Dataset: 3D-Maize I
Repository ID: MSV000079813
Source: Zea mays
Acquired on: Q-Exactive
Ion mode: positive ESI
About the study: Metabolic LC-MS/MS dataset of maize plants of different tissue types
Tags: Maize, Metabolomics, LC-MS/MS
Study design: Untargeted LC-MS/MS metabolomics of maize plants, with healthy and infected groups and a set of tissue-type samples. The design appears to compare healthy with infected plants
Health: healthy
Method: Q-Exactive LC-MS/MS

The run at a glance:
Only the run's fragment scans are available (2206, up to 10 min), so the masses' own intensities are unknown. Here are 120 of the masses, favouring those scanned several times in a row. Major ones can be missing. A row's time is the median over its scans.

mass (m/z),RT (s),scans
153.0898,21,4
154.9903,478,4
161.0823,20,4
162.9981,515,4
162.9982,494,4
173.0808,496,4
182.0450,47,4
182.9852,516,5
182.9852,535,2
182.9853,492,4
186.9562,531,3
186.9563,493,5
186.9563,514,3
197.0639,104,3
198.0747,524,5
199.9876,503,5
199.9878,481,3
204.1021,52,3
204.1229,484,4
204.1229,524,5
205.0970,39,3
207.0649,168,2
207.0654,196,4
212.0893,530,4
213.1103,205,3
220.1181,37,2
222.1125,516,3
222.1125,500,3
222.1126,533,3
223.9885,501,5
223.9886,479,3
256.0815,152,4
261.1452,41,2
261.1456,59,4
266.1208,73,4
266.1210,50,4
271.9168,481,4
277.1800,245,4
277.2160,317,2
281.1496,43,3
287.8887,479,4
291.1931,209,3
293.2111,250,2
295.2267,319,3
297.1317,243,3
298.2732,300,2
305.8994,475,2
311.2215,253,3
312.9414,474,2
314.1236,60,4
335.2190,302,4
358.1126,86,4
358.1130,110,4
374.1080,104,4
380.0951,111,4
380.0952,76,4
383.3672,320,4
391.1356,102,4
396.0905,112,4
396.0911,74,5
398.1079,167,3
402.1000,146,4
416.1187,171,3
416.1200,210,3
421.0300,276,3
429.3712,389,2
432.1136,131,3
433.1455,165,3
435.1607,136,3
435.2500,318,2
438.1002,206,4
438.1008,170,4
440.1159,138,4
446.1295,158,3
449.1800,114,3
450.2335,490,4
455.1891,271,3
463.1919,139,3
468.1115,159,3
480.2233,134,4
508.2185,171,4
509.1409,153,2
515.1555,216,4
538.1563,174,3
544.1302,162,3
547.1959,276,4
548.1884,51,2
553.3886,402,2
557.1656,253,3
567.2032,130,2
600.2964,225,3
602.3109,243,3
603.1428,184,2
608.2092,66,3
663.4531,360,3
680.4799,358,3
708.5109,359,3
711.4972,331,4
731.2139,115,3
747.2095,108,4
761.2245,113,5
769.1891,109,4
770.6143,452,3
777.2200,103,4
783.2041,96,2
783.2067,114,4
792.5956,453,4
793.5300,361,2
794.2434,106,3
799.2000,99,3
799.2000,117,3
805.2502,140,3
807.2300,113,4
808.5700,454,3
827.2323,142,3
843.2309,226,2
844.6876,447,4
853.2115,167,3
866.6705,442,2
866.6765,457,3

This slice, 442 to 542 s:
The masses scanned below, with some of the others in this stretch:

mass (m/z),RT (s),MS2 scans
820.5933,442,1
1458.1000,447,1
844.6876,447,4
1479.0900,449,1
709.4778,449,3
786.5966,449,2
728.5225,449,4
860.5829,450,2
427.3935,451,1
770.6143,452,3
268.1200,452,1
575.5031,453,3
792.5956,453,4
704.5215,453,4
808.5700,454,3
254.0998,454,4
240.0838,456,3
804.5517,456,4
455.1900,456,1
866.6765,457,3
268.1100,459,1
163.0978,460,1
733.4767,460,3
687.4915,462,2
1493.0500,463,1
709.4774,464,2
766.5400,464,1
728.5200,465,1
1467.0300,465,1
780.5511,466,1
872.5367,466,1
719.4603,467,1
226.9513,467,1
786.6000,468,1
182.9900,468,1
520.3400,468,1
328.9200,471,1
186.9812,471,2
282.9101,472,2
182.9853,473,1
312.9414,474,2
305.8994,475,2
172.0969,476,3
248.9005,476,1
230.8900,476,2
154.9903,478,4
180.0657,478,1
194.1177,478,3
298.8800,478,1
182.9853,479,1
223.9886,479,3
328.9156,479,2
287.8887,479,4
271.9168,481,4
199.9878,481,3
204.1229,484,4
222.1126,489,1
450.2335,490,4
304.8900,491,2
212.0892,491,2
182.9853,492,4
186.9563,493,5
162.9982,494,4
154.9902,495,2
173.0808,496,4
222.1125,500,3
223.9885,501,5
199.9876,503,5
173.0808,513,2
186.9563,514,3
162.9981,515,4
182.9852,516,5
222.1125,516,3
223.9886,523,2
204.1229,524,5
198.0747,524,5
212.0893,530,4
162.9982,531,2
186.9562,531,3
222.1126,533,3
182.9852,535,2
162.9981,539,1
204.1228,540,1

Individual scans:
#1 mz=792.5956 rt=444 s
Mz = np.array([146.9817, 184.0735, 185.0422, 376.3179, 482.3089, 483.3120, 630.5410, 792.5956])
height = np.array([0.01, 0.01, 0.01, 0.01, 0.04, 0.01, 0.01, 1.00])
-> Peaks explained: 482.3089 C24H45NNaO7+, 185.0422 C6H10NaO5+. Probably HexCer 38:2;O3, C44H83NO9, as [M+Na]+. (p = 0.78)

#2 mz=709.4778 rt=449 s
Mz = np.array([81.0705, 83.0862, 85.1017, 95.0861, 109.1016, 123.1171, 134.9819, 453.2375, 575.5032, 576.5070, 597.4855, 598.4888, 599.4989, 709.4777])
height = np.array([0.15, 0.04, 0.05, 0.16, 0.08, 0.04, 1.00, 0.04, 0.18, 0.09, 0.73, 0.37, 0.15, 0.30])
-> Ion C38H71NaO8P+, likely [M+Na]+ of C38H71O8P; structure open. (p = 0.99). Class: Glycerophospholipids.
Structure candidates for C38H71O8P [M+Na]+, most likely first: CCCCCC=CCC=CCCCCCCCC(=O)OC(COC(=O)CCCCCCCCCCCCCCC)COP(=O)(O)OC (0.21) | CCCC=CCC=CCCCCCCCC(=O)OC(COC(=O)CCCCCCCCCCCCCCCCC)COP(=O)(O)OC (0.04) | CCCCCC=CCC=CCCCCCCCCCC(=O)OC(COC(=O)CCCCCCCCCCCCC)COP(=O)(O)OC (0.03) | CCCCCCC=CCC=CCCCCCCCC(=O)OC(COC(=O)CCCCCCCCCCCCCC)COP(=O)(O)OC (0.03) | none of these (0.69)

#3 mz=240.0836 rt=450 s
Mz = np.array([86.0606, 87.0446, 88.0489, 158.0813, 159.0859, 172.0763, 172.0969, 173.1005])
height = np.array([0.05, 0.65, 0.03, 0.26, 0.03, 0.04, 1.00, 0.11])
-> Ion C9H15NNaO5+, likely [M+Na]+ of C9H15NO5; structure open. (p = 0.84) Class: Carboxylic acids and derivatives. This ion alone may not settle the call.

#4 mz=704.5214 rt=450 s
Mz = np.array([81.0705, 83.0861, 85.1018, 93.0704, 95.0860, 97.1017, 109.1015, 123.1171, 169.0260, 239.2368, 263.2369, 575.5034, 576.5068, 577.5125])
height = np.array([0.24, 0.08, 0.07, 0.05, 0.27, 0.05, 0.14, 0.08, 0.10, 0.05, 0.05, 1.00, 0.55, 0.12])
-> Ion C38H75NO8P+, likely [M+NH4]+ of C38H71O8P; structure open. (p = 0.96) Class: Glycerophospholipids.

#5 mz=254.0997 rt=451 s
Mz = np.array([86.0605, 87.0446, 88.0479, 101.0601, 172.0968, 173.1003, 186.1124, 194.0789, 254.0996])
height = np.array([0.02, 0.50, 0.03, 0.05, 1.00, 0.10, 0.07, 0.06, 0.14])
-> Tentatively 2-[acetyl(2-acetyloxyethyl)amino]ethyl acetate, CC(=O)OCCN(CCOC(C)=O)C(C)=O (C10H17NO5, [M+Na]+). (p = 0.65). Class: Carboxylic acids and derivatives.
Structure candidates for C10H17NO5 [M+Na]+, most likely first: 2-[acetyl(2-acetyloxyethyl)amino]ethyl acetate, CC(=O)OCCN(CCOC(C)=O)C(C)=O (0.65) | none of these (0.35)

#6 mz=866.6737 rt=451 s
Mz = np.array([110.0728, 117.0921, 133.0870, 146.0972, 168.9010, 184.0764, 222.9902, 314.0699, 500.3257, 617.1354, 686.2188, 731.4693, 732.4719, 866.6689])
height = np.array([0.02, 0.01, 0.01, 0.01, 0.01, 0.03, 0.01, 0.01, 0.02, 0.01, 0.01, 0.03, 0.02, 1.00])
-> Small ions: 146.0972 C10H12N+, 133.0870 C6H13O3+, 117.0921 C6H13O2+. Often a marker: 133.0870 (polyethylene glycol unit); isomers are possible.

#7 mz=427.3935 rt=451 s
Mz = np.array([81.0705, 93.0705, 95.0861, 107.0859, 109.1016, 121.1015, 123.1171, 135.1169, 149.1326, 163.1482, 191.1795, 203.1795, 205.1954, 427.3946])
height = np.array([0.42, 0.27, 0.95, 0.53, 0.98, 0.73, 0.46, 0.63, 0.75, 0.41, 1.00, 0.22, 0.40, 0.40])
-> Ion C30H51O+, likely [M+H]+ of C30H50O; structure open. (p = 0.94). Class: Prenol lipids.
Structure candidates for C30H50O [M+H]+, most likely first: Friedelin, CC1C(=O)CCC2C1(C)CCC1C2(C)CCC2(C)C3CC(C)(C)CCC3(C)CCC12C (0.48) | Germanicol, CC1(C)C=C2C3CCC4C5(C)CCC(O)C(C)(C)C5CCC4(C)C3(C)CCC2(C)CC1 (0.08) | CC1C(=O)CCC2C1(C)CCC1(C)C3(C)CCC4(C)CCC(C)(C)CC4C3CCC21C (0.05) | CC1CC(C)(C)CC2C1CCC1(C)C3CCC4(C)C(C)C(=O)CCC4C3(C)CCC21C (0.03) | none of these (0.36)

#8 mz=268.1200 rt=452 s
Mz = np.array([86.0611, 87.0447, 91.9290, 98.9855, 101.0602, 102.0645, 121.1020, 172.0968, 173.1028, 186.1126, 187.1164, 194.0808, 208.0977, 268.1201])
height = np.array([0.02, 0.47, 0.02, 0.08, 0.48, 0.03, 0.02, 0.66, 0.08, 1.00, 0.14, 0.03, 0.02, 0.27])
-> Small ions: 101.0602 C5H9O2+, 87.0447 C4H7O2+.

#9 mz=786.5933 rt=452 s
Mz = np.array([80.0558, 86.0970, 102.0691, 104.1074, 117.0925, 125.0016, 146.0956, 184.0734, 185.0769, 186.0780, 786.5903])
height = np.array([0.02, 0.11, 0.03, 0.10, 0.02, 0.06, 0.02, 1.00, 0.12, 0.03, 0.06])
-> Small ions: 104.1074 C5H14NO+, 86.0970 C5H12N+.

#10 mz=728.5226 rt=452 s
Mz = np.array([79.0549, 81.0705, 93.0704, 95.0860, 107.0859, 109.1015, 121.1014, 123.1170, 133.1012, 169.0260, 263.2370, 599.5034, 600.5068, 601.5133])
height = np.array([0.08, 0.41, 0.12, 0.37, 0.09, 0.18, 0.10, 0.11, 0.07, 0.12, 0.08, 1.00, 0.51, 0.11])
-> Assigned product ions: 599.5034 C39H67O4+, 169.0260 C4H10O5P+, 109.1015 C8H13+, 95.0860 C7H11+, 93.0704 C7H9+, 81.0705 C6H9+. Likely CCCCCC=CCC=CCCCCCCCC(=O)OCC(COP(=O)(O)OC)OC(=O)CCCCCCCC=CCC=CCCCCC or a close isomer (C40H71O8P, [M+NH4]+). (p = 0.72)

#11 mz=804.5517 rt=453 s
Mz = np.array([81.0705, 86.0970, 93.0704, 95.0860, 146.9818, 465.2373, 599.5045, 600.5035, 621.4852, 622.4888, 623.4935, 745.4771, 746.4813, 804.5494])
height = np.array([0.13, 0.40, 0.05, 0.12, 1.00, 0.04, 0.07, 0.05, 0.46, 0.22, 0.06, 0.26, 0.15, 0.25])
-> Assigned ions: 745.4771 C41H71NaO8P+, 146.9818 C2H5NaO4P+, 86.0970 C5H12N+, 81.0705 C6H9+. Tentatively the lipid PC 36:4 (C44H80NO8P, [M+Na]+). (p = 0.60)

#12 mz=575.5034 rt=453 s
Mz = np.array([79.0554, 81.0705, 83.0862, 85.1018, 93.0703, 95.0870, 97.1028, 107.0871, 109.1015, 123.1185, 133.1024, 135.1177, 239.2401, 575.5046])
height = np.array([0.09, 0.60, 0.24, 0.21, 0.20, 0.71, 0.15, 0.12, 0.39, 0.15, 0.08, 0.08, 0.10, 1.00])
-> Ion formula probably C37H67O4+. This spectrum alone may not be enough to confirm it. (p = 0.67)

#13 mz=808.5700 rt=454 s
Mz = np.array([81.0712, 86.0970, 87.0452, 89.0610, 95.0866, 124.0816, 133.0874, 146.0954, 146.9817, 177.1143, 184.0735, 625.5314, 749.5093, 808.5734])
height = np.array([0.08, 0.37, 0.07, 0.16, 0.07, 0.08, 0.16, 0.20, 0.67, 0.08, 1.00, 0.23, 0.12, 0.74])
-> Appears at about the same time as scan 1, and the two masses fit one molecule, C44H83NO9, as [M+Na]+ there and [M+K]+ here. From this scan alone: Small ions: 95.0866 C7H11+, 87.0452 C4H7O2+, 86.0970 C5H12N+.

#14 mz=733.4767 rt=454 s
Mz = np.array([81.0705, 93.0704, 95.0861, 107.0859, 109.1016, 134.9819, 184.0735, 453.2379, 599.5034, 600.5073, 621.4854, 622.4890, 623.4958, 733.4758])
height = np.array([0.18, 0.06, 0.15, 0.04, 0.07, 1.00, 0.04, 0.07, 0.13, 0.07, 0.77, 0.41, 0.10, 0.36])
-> [M+Na]+ of C40H71O8P; a weak lead is CCCCCC=CCC=CCCCCCCCC(=O)OCC(COP(=O)(O)OC)OC(=O)CCCCCCCC=CCC=CCCCCC or something close to it. This scan alone may not settle the call. (p = 0.58)

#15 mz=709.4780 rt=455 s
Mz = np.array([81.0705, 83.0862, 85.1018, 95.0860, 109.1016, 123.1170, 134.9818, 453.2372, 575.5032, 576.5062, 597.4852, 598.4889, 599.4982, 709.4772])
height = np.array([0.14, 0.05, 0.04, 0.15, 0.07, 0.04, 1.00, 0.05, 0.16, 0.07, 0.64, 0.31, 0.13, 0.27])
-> Ion C38H71NaO8P+, likely [M+Na]+ of C38H71O8P; structure open. (p = 0.99). Class: Glycerophospholipids.
Structure candidates for C38H71O8P [M+Na]+, most likely first: CCCCCC=CCC=CCCCCCCCC(=O)OC(COC(=O)CCCCCCCCCCCCCCC)COP(=O)(O)OC (0.21) | CCCC=CCC=CCCCCCCCC(=O)OC(COC(=O)CCCCCCCCCCCCCCCCC)COP(=O)(O)OC (0.04) | CCCCCC=CCC=CCCCCCCCCCC(=O)OC(COC(=O)CCCCCCCCCCCCC)COP(=O)(O)OC (0.03) | CCCCCCC=CCC=CCCCCCCCC(=O)OC(COC(=O)CCCCCCCCCCCCCC)COP(=O)(O)OC (0.03) | none of these (0.69)

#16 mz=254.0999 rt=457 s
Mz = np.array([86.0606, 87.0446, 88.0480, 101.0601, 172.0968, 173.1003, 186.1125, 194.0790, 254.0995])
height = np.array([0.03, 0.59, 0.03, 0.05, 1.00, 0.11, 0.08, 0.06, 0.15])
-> Tentatively 2-[acetyl(2-acetyloxyethyl)amino]ethyl acetate, CC(=O)OCCN(CCOC(C)=O)C(C)=O (C10H17NO5, [M+Na]+). (p = 0.65). Class: Carboxylic acids and derivatives.
Structure candidates for C10H17NO5 [M+Na]+, most likely first: 2-[acetyl(2-acetyloxyethyl)amino]ethyl acetate, CC(=O)OCCN(CCOC(C)=O)C(C)=O (0.65) | none of these (0.35)

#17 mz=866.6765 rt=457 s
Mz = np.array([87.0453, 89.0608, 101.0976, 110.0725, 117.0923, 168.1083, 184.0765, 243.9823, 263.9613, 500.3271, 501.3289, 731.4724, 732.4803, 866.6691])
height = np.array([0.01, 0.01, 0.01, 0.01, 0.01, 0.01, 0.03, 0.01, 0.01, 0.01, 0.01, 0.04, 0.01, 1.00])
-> Small ions: 117.0923 C6H13O2+, 89.0608 C4H9O2+, 87.0453 C4H7O2+. Often a marker: 89.0608 (polyethylene glycol unit); isomers are possible.

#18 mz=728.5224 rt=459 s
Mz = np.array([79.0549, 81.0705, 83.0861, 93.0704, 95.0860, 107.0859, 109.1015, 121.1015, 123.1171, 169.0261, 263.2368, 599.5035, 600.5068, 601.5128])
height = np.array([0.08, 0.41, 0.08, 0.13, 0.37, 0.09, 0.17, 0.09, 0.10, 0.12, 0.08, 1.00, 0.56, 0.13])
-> Likely CCCCCC=CCC=CCCCCCCCC(=O)OCC(COP(=O)(O)OC)OC(=O)CCCCCCCC=CCC=CCCCCC or a close isomer (C40H71O8P, [M+NH4]+). (p = 0.72)

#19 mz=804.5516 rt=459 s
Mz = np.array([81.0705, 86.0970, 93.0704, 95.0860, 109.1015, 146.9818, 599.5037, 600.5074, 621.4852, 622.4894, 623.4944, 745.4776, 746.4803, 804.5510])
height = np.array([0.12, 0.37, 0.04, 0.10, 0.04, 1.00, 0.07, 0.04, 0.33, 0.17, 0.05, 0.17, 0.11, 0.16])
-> Assigned ions: 745.4776 C41H71NaO8P+, 146.9818 C2H5NaO4P+, 86.0970 C5H12N+. Tentatively the lipid PC 36:4 (C44H80NO8P, [M+Na]+). (p = 0.60)

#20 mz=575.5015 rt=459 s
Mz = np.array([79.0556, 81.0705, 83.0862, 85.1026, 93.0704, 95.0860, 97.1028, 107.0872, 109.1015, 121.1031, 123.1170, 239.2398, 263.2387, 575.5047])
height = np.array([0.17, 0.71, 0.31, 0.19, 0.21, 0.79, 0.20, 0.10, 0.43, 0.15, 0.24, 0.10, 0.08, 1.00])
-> Small ions: 123.1170 C9H15+, 109.1015 C8H13+, 95.0860 C7H11+, 83.0862 C6H11+, 81.0705 C6H9+. Ranked ion formulas (unconfirmed): C37H67O4+ 0.45.

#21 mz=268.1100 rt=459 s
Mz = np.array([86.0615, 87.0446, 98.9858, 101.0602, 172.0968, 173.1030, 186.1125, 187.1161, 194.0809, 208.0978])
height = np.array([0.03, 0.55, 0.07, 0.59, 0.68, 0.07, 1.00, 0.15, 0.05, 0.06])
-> Small ions: 101.0602 C5H9O2+, 87.0446 C4H7O2+.

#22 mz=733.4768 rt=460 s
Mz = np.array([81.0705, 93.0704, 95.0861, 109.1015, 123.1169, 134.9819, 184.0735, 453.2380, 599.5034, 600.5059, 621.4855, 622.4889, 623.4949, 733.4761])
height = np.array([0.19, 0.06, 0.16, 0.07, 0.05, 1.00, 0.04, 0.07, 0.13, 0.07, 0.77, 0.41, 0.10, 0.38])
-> [M+Na]+ of C40H71O8P; a weak lead is CCCCCC=CCC=CCCCCCCCC(=O)OCC(COP(=O)(O)OC)OC(=O)CCCCCCCC=CCC=CCCCCC or something close to it. This scan alone may not settle the call. (p = 0.58)

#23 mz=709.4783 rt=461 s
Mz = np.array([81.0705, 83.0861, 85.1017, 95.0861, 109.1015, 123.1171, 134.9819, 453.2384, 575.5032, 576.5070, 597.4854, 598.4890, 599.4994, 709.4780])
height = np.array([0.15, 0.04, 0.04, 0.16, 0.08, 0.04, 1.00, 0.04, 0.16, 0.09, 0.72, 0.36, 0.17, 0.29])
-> Ion C38H71NaO8P+, likely [M+Na]+ of C38H71O8P; structure open. (p = 0.99). Class: Glycerophospholipids.
Structure candidates for C38H71O8P [M+Na]+, most likely first: CCCCCC=CCC=CCCCCCCCC(=O)OC(COC(=O)CCCCCCCCCCCCCCC)COP(=O)(O)OC (0.21) | CCCC=CCC=CCCCCCCCC(=O)OC(COC(=O)CCCCCCCCCCCCCCCCC)COP(=O)(O)OC (0.04) | CCCCCC=CCC=CCCCCCCCCCC(=O)OC(COC(=O)CCCCCCCCCCCCC)COP(=O)(O)OC (0.03) | CCCCCCC=CCC=CCCCCCCCC(=O)OC(COC(=O)CCCCCCCCCCCCCC)COP(=O)(O)OC (0.03) | none of these (0.69)

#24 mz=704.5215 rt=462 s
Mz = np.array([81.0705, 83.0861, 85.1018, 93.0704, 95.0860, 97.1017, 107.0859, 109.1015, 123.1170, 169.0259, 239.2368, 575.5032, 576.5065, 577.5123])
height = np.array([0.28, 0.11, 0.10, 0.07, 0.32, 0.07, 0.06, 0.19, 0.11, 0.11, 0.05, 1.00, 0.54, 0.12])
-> Assigned ions: 575.5032 C37H67O4+, 109.1015 C8H13+, 95.0860 C7H11+, 81.0705 C6H9+. Ion C38H75NO8P+, likely [M+NH4]+ of C38H71O8P; structure open. (p = 0.97) Class: Glycerophospholipids.

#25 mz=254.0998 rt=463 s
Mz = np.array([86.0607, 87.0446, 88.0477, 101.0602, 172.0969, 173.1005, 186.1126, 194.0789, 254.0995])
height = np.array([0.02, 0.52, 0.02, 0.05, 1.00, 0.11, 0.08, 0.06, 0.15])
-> Assigned product ions: 194.0789 C8H13NNaO3+, 186.1126 C9H16NO3+, 172.0969 C8H14NO3+, 87.0446 C4H7O2+. Tentatively 2-[acetyl(2-acetyloxyethyl)amino]ethyl acetate, CC(=O)OCCN(CCOC(C)=O)C(C)=O (C10H17NO5, [M+Na]+). (p = 0.65). Class: Carboxylic acids and derivatives.
Structure candidates for C10H17NO5 [M+Na]+, most likely first: 2-[acetyl(2-acetyloxyethyl)amino]ethyl acetate, CC(=O)OCCN(CCOC(C)=O)C(C)=O (0.65) | none of these (0.35)

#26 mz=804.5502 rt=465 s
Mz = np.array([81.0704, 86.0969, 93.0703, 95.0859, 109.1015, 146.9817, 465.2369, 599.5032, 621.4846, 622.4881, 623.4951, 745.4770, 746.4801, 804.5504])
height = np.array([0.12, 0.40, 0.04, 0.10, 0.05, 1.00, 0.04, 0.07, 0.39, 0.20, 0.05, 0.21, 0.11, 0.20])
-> Peaks explained: 745.4770 C41H71NaO8P+, 146.9817 C2H5NaO4P+, 86.0969 C5H12N+, 81.0704 C6H9+. The ion is C44H80NNaO8P+. (p = 1.00) Class: Glycerophospholipids.

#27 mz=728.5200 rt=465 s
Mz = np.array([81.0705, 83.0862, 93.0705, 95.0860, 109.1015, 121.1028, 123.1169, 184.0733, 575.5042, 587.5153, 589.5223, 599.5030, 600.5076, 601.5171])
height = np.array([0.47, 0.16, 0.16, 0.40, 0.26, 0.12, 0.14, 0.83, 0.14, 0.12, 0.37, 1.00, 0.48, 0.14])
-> Ion formula probably C40H75NO8P+. (p = 0.79)

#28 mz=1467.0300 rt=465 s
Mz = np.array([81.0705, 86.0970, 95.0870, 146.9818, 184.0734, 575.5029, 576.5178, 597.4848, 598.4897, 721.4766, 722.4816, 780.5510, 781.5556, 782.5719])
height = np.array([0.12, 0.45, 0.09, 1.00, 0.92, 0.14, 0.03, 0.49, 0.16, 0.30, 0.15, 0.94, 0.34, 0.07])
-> Small ions: 86.0970 C5H12N+, 81.0705 C6H9+.

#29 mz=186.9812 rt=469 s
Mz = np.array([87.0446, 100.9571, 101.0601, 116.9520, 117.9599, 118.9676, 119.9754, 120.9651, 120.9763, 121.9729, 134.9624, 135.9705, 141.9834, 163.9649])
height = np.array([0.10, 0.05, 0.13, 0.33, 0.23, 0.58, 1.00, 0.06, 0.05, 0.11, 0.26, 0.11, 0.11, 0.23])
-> Likely inorganic or metal-containing ion. (p = 0.80)

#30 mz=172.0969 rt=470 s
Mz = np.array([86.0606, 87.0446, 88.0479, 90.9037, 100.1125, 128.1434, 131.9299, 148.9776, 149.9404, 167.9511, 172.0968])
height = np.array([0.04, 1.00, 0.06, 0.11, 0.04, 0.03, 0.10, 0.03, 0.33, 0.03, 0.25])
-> Fragments: 100.1125 C6H14N+, 87.0446 C4H7O2+. Ion formula probably C8H14NO3+. (p = 0.77)

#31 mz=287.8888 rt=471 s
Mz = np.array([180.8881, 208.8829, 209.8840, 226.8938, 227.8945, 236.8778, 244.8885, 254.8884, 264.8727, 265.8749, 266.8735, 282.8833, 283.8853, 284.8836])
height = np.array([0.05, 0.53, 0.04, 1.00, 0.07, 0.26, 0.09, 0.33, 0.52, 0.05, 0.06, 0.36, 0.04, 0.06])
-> Likely inorganic or metal-containing ion. (p = 0.80)

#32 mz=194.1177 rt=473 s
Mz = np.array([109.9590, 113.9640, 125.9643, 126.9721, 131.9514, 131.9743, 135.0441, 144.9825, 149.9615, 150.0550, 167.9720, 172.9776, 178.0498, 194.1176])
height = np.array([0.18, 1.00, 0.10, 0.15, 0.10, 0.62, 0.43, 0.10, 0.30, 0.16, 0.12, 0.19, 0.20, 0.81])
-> Mass differences fit C3H9N to 135.0441. Ion formula probably C11H16NO2+. Much of the strong signal is not assigned to this ion.

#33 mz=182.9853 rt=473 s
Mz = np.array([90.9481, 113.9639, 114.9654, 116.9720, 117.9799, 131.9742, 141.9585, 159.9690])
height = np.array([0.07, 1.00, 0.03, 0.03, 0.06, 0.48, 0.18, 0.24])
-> Likely inorganic or metal-containing ion. (p = 0.80)

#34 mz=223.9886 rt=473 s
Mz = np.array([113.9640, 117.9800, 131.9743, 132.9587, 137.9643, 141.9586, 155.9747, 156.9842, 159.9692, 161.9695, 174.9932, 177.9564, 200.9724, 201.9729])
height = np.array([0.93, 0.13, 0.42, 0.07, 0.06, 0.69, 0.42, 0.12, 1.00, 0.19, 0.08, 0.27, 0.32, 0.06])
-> Likely inorganic or metal-containing ion. (p = 0.80)

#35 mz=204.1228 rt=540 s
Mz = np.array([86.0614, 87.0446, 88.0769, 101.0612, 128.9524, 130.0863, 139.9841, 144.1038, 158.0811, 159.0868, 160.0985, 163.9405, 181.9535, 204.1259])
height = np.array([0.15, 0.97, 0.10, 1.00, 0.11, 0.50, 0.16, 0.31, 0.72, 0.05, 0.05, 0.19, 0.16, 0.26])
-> Mass differences fit C2H6O to 158.0811. Assigned product ions: 158.0811 C7H12NO3+, 87.0446 C4H7O2+. The ion is C9H18NO4+. (p = 0.99) Class: Carboxylic acids and derivatives.

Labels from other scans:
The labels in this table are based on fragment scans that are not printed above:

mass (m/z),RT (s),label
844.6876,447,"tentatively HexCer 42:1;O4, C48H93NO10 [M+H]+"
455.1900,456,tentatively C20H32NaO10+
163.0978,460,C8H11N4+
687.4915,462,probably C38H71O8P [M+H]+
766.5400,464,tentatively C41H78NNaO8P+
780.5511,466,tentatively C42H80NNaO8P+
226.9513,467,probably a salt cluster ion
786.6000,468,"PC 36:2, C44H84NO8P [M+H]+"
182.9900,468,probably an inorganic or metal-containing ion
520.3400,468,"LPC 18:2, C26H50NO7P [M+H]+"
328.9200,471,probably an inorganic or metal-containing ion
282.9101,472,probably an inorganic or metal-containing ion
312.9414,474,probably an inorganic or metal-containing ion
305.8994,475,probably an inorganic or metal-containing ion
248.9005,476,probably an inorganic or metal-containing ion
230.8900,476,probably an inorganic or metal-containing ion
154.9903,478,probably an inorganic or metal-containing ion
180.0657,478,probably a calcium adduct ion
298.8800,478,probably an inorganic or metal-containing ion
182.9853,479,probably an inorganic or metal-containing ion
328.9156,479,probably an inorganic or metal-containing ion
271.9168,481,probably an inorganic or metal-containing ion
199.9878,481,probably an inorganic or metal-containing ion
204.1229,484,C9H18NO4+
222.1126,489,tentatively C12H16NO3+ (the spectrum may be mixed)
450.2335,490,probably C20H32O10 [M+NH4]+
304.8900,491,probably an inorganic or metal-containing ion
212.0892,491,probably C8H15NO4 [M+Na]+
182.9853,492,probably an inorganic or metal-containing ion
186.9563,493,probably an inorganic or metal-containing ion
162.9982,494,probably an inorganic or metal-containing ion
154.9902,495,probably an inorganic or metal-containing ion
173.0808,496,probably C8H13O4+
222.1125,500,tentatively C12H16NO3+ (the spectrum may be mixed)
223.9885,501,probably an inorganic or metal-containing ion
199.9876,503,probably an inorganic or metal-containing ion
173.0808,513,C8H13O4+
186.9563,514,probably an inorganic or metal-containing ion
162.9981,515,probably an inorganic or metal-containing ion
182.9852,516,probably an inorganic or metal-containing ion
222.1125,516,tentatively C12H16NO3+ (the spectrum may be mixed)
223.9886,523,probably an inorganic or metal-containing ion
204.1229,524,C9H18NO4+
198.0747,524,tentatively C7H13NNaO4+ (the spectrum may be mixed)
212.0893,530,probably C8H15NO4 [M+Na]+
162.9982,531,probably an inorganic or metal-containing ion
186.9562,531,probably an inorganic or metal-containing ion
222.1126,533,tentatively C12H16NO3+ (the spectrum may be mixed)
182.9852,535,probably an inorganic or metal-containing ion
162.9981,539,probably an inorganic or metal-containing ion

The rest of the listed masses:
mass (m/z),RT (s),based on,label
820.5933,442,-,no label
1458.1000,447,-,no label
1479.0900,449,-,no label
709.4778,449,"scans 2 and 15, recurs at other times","probably C38H71O8P [M+Na]+ (perhaps background, or a peak's tail)"
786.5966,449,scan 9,no label
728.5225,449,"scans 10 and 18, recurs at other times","likely CCCCCC=CCC=CCCCCCCCC(=O)OCC(COP(=O)(O)OC)OC(=O)CCCCCCCC=CCC=CCCCCC or an isomer, C40H71O8P [M+NH4]+ (perhaps background, or a peak's tail)"
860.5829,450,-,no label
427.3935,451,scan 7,probably C30H50O [M+H]+
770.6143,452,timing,probably [M+H]+ of the molecule that gives 792.5956 (likely HexCer 38:2;O3)
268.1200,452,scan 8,no label
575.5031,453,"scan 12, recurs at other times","tentatively C37H67O4+ (perhaps background, or a peak's tail)"
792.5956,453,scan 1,"likely HexCer 38:2;O3, C44H83NO9 [M+Na]+"
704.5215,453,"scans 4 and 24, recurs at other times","probably C38H71O8P [M+NH4]+ (perhaps background, or a peak's tail)"
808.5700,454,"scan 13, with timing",probably [M+K]+ of the molecule that gives 792.5956 (likely HexCer 38:2;O3)
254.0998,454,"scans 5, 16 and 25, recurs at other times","tentatively 2-[acetyl(2-acetyloxyethyl)amino]ethyl acetate, C10H17NO5 [M+Na]+, usually a lab contaminant (perhaps background, or a peak's tail)"
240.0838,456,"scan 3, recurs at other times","probably C9H15NO5 [M+Na]+ (perhaps background, or a peak's tail)"
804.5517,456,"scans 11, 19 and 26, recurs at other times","tentatively PC 36:4, C44H80NO8P [M+Na]+ (perhaps background, or a peak's tail)"
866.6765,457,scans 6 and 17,no label
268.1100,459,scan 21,no label
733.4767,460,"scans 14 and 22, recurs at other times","tentatively CCCCCC=CCC=CCCCCCCCC(=O)OCC(COP(=O)(O)OC)OC(=O)CCCCCCCC=CCC=CCCCCC or an isomer, C40H71O8P [M+Na]+ (perhaps background, or a peak's tail)"
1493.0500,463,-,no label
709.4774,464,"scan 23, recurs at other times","probably C38H71O8P [M+Na]+ (perhaps background, or a peak's tail)"
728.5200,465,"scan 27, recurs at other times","tentatively C40H75NO8P+ (perhaps background, or a peak's tail)"
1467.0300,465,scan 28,no label
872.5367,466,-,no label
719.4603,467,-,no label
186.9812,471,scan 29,probably an inorganic or metal-containing ion
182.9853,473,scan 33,probably an inorganic or metal-containing ion
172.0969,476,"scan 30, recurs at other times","tentatively C8H14NO3+ (perhaps background, or a peak's tail)"
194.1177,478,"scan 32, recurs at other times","tentatively C11H16NO2+ (the spectrum may be mixed) (perhaps background, or a peak's tail)"
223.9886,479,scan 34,probably an inorganic or metal-containing ion
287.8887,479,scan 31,probably an inorganic or metal-containing ion
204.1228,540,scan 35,C9H18NO4+

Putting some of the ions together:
- At 453 s, 3 masses probably come from one molecule, likely HexCer 38:2;O3 (C44H83NO9): 792.5956 [M+Na]+, 770.6143 [M+H]+ and 808.5700 [M+K]+.